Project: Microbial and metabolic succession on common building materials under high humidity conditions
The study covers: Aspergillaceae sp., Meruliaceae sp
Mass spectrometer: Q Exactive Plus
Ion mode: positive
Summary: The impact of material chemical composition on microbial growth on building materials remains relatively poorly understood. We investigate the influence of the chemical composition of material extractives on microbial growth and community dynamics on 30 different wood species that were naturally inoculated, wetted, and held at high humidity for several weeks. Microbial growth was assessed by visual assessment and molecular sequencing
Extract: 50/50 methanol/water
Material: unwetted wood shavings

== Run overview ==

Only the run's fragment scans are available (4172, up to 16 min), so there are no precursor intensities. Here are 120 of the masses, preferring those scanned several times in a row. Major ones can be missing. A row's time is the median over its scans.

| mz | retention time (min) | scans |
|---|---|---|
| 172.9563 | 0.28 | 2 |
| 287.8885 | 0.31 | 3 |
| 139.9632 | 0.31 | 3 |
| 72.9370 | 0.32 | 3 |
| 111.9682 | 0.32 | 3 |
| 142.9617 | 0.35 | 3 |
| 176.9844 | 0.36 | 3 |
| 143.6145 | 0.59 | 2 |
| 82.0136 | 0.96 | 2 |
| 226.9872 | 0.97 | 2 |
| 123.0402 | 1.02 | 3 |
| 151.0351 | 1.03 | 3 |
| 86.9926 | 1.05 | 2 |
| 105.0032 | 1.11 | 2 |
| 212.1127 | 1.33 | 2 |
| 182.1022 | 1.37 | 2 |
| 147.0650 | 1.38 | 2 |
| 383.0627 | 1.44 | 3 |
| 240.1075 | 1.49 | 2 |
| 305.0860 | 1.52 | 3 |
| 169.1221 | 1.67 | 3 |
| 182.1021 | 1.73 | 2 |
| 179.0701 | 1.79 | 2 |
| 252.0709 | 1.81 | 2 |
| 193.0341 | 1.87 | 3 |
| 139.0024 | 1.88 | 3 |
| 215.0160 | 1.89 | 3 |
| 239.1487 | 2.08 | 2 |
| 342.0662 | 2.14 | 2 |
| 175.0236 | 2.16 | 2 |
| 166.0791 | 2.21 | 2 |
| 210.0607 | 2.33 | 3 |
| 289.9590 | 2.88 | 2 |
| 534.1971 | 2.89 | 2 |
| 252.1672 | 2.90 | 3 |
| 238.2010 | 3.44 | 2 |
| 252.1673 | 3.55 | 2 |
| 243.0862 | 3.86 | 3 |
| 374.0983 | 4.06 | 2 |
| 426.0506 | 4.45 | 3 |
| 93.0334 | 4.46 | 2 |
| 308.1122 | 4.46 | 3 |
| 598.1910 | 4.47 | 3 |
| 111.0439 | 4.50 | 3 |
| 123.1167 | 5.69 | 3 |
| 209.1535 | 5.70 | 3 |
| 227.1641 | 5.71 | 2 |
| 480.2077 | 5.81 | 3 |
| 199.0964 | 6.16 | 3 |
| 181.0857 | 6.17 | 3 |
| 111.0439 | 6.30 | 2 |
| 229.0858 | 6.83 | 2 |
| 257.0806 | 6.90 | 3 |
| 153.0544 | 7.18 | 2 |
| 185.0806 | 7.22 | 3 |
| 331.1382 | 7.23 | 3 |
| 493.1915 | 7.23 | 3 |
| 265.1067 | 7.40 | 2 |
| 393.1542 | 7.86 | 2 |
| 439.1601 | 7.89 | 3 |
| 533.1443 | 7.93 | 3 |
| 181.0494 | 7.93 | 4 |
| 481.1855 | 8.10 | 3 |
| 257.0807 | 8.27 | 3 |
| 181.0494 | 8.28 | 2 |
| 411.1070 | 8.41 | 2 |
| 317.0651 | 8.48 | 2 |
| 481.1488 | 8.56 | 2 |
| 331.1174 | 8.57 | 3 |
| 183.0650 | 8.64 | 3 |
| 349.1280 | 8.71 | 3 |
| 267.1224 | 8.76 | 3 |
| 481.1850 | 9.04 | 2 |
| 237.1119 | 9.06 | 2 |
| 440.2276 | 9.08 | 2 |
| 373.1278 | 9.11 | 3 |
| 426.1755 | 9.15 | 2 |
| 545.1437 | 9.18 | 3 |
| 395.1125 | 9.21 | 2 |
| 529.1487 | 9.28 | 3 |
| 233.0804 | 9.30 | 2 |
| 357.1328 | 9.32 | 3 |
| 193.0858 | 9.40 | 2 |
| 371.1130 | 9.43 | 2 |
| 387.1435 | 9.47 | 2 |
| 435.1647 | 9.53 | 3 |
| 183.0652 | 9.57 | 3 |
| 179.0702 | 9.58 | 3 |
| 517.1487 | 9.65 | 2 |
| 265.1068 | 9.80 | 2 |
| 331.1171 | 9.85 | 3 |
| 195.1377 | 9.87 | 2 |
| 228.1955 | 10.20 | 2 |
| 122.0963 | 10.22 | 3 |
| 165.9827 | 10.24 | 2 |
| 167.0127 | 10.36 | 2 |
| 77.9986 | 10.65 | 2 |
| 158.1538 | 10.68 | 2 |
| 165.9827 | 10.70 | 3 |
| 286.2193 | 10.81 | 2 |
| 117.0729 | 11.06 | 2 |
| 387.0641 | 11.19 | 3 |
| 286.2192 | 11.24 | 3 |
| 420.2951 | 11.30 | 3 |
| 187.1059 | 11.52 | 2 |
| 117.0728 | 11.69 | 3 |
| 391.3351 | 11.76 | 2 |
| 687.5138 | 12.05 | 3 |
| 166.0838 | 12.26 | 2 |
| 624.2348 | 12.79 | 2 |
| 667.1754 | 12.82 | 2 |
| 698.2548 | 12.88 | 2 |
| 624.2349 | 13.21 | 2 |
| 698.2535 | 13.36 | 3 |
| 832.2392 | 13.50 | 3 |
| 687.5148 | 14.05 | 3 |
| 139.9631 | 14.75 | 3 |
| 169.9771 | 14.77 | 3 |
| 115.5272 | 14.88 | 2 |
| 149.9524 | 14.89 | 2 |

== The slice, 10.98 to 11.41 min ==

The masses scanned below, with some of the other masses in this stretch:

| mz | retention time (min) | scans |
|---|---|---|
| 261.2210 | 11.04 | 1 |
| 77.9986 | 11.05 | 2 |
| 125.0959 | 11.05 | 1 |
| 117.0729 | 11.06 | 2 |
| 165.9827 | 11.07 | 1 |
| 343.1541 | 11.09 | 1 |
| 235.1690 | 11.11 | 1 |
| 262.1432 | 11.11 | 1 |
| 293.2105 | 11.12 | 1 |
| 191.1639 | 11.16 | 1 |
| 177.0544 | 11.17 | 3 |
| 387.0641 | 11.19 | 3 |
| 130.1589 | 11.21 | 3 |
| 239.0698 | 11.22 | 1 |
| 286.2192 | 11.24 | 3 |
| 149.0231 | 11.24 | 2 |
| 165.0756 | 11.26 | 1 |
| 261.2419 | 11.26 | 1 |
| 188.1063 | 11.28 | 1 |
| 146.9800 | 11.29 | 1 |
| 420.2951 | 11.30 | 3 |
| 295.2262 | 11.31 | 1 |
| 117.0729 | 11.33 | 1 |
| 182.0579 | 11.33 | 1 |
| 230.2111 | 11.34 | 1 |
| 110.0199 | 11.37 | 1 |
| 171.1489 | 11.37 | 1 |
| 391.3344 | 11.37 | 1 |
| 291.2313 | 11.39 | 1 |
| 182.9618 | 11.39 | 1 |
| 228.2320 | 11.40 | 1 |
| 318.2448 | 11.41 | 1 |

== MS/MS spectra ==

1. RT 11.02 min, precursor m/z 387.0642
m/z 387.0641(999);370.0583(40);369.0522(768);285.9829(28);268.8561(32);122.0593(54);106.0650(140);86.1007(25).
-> Likely formula C18H14N2O6S ([M+H]+, ion C18H15N2O6S+). (p = 0.98). Class: Naphthalenes.
Structure candidates for C18H14N2O6S [M+H]+, most likely first:
- Cc1ccc(N=Nc2c(O)c(C(=O)O)cc3ccccc23)c(S(=O)(=O)O)c1, p=46%
- Cc1ccccc1N=Nc1c(O)c(C(=O)O)cc2cc(S(=O)(=O)O)ccc12 (in silico), p=6%
- other, p=48%
Assigned peaks:
- 387.0641: C18H15N2O6S+ (precursor)
- 369.0522: C18H13N2O5S+ (loss of H2O)
- 122.0593: C7H8NO+
- 106.0650: C7H8N+

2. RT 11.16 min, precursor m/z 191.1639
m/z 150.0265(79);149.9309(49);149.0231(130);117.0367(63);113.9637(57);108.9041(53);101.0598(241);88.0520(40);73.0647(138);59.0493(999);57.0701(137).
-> Likely formula C10H22O3 ([M+H]+, ion C10H23O3+). (p = 0.96).
Structure candidates for C10H22O3 [M+H]+, most likely first:
- 1-(1-butoxypropan-2-yloxy)propan-2-ol, CCCCOCC(C)OCC(C)O, p=17%
- 3-(3-butoxypropoxy)propan-1-ol, CCCCOCCCOCCCO (in silico), p=3%
- other, p=80%
Assigned peaks:
- 101.0598: C5H9O2+
- 73.0647: C4H9O+
- 59.0493: C3H7O+
- 57.0701: C4H9+

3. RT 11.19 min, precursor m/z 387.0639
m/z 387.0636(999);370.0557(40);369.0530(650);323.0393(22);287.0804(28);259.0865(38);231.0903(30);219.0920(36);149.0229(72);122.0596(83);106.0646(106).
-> Likely formula C18H14N2O6S ([M+H]+, ion C18H15N2O6S+). (p = 0.96). Class: Naphthalenes.
Structure candidates for C18H14N2O6S [M+H]+, most likely first:
- Cc1ccc(N=Nc2c(O)c(C(=O)O)cc3ccccc23)c(S(=O)(=O)O)c1, p=46%
- Cc1ccccc1N=Nc1c(O)c(C(=O)O)cc2cc(S(=O)(=O)O)ccc12 (in silico), p=6%
- other, p=48%
Assigned peaks:
- 387.0636: C18H15N2O6S+ (precursor)
- 369.0530: C18H13N2O5S+ (loss of H2O)
- 287.0804: C18H11N2O2+
- 259.0865: C17H11N2O+
- 231.0903: C16H11N2+
- 219.0920: C15H11N2+
- 149.0229: C8H5O3+
- 122.0596: C7H8NO+
- 106.0646: C7H8N+

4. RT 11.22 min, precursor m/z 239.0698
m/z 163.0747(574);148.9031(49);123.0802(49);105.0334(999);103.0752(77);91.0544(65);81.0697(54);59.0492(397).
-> The ion is C15H11O3+. (p = 0.98).
Assigned peaks:
- 105.0334: C7H5O+
- 91.0544: C7H7+

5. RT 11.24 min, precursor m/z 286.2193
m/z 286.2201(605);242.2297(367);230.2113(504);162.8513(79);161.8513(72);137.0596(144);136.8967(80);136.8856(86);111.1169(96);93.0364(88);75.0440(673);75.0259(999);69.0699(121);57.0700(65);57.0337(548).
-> Losses from the precursor: CO2 to 242.2297. By mass alone: 111.1169 C8H15+, 75.0440 C3H7O2+, 69.0699 C5H9+, 57.0700 C4H9+, 57.0337 C3H5O+. No confident formula. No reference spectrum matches.

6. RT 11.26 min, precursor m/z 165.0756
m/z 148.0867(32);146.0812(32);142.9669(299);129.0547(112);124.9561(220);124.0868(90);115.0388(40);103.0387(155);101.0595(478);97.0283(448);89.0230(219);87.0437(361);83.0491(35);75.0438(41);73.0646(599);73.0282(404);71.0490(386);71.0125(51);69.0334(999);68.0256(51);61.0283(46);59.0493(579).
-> Likely formula C6H12O5 ([M+H]+, ion C6H13O5+). (p = 0.99).
Structure candidates for C6H12O5 [M+H]+, most likely first:
- 2-o-methylxylose, COC(C=O)C(O)C(O)CO, p=4%
- 3,3,4-trihydroxy-2-methoxypentanal, COC(C=O)C(O)(O)C(C)O, p=3%
- 3-O-Methyl-xylose, COC(C(O)C=O)C(O)CO, p=3%
- COC(C(=O)O)C(O)C(C)O (in silico), p=3%
- other, p=87%
Assigned peaks:
- 129.0547: C6H9O3+ (loss of 2 H2O)
- 115.0388: C5H7O3+
- 103.0387: C4H7O3+ (loss of C2H6O2)
- 101.0595: C5H9O2+ (loss of CH2O2 + H2O)
- 97.0283: C5H5O2+
- 89.0230: C3H5O3+ (loss of C3H8O2)
- 87.0437: C4H7O2+ (loss of C2H6O3)
- 75.0438: C3H7O2+ (loss of C3H6O3)
- 73.0646: C4H9O+ (loss of C2H4O4)
- 73.0282: C3H5O2+ (loss of C3H8O3)
- 71.0490: C4H7O+ (loss of C2H6O4)
- 71.0125: C3H3O2+
- 69.0334: C4H5O+
- 61.0283: C2H5O2+
- 59.0493: C3H7O+

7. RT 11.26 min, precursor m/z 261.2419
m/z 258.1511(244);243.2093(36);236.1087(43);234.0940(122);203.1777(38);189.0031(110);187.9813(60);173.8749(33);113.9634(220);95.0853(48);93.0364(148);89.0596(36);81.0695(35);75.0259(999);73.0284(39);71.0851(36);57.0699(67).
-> Best ion formula, uncertain: C15H33O3+. The call may need more than this one scan. Much of the strong signal is not assigned to this ion.

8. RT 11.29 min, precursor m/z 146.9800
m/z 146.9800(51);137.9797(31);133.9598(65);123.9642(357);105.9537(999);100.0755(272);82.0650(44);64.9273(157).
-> Likely inorganic or metal-containing ion. A better scan would help confirm this. (p = 0.78)

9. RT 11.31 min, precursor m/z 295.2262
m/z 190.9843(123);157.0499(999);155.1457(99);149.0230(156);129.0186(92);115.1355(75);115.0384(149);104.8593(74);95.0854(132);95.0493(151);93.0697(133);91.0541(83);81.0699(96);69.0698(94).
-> The ion is C18H31O3+. A better scan would help confirm this. Much of the strong signal is not assigned to this ion.

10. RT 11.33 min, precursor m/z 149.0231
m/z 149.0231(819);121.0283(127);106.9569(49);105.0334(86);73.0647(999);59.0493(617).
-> The ion is C8H5O3+. A better scan would help confirm this. Much of the strong signal is not assigned to this ion.

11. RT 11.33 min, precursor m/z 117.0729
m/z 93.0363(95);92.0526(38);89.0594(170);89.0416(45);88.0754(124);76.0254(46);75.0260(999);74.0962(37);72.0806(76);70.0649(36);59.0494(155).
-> The ion is C6H13S+. This ion alone may not settle the call. (p = 0.91).
Assigned peaks:
- 89.0416: C4H9S+ (loss of C2H4)
- 75.0260: C3H7S+ (loss of C3H6)

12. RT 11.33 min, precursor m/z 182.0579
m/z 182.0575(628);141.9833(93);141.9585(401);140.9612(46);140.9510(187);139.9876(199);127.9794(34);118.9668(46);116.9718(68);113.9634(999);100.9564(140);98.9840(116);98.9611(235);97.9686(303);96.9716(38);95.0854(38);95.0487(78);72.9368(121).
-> Likely inorganic or metal-containing ion. (p = 0.80)

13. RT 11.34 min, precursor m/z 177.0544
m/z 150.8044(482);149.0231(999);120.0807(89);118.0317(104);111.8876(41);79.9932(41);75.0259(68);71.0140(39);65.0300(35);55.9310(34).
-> Likely Monoethyl phthalate, CCOC(=O)c1ccccc1C(=O)O or a close isomer (C10H10O4, [M+H-H2O]+). (p = 0.83).
Structure candidates for C10H10O4 [M+H-H2O]+, most likely first:
- Monoethyl phthalate, CCOC(=O)c1ccccc1C(=O)O, p=34%
- other, p=66%
Assigned peaks:
- 149.0231: C8H5O3+ (loss of C2H4)

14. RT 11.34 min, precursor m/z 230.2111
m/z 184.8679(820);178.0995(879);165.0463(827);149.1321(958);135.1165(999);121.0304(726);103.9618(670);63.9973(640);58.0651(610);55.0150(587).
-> Best ion formula, uncertain: C13H28NO2+.

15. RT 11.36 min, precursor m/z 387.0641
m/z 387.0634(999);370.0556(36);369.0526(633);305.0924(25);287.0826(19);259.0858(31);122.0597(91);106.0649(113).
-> Likely formula C18H14N2O6S ([M+H]+, ion C18H15N2O6S+). (p = 0.98). Class: Naphthalenes.
Structure candidates for C18H14N2O6S [M+H]+, most likely first:
- Cc1ccc(N=Nc2c(O)c(C(=O)O)cc3ccccc23)c(S(=O)(=O)O)c1, p=46%
- Cc1ccccc1N=Nc1c(O)c(C(=O)O)cc2cc(S(=O)(=O)O)ccc12 (in silico), p=6%
- other, p=48%
Assigned peaks:
- 387.0634: C18H15N2O6S+ (precursor)
- 369.0526: C18H13N2O5S+ (loss of H2O)
- 259.0858: C17H11N2O+
- 122.0597: C7H8NO+
- 106.0649: C7H8N+

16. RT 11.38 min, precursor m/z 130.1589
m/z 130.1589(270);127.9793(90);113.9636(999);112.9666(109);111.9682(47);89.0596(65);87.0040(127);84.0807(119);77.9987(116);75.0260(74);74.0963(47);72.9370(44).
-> Best ion formula, uncertain: C8H20N+. May be an in-source fragment. Much of the strong signal is not assigned to this ion.

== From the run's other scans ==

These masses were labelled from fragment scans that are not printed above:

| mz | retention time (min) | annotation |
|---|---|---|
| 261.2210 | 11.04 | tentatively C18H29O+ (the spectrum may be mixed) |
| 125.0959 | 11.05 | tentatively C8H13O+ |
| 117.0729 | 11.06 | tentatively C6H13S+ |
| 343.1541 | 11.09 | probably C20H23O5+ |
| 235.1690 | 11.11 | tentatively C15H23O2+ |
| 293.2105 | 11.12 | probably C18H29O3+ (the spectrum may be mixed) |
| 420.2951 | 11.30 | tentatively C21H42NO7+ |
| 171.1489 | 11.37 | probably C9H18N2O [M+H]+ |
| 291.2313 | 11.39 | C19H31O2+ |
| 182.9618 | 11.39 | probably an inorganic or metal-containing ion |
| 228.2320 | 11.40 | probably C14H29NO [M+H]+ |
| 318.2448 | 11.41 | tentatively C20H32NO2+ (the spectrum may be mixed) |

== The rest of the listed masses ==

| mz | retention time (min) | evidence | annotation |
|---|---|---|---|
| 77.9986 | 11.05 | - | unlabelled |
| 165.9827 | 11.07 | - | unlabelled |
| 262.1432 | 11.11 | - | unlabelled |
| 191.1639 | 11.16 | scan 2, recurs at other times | probably C10H22O3 [M+H]+ (perhaps background, or a peak's tail) |
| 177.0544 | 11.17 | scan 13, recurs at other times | likely Monoethyl phthalate or an isomer, C10H10O4 [M+H-H2O]+, usually a lab contaminant (perhaps background, or a peak's tail) |
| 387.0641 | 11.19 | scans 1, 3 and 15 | probably C18H14N2O6S [M+H]+ |
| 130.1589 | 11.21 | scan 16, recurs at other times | tentatively C8H20N+ (the spectrum may be mixed) (perhaps background, or a peak's tail) |
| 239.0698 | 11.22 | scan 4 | C15H11O3+ |
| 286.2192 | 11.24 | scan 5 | unlabelled |
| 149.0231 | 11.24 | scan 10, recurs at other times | probably C8H5O3+ (the spectrum may be mixed) (perhaps background, or a peak's tail) |
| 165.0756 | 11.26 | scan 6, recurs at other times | probably C6H12O5 [M+H]+ (perhaps background, or a peak's tail) |
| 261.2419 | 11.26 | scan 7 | tentatively C15H33O3+ (the spectrum may be mixed) |
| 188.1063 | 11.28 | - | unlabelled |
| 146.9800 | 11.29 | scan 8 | probably an inorganic or metal-containing ion |
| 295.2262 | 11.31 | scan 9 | probably C18H31O3+ (the spectrum may be mixed) |
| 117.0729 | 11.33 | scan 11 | probably C6H13S+ |
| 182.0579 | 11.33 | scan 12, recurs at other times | probably an inorganic or metal-containing ion (perhaps background, or a peak's tail) |
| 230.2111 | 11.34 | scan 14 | tentatively C13H28NO2+ |
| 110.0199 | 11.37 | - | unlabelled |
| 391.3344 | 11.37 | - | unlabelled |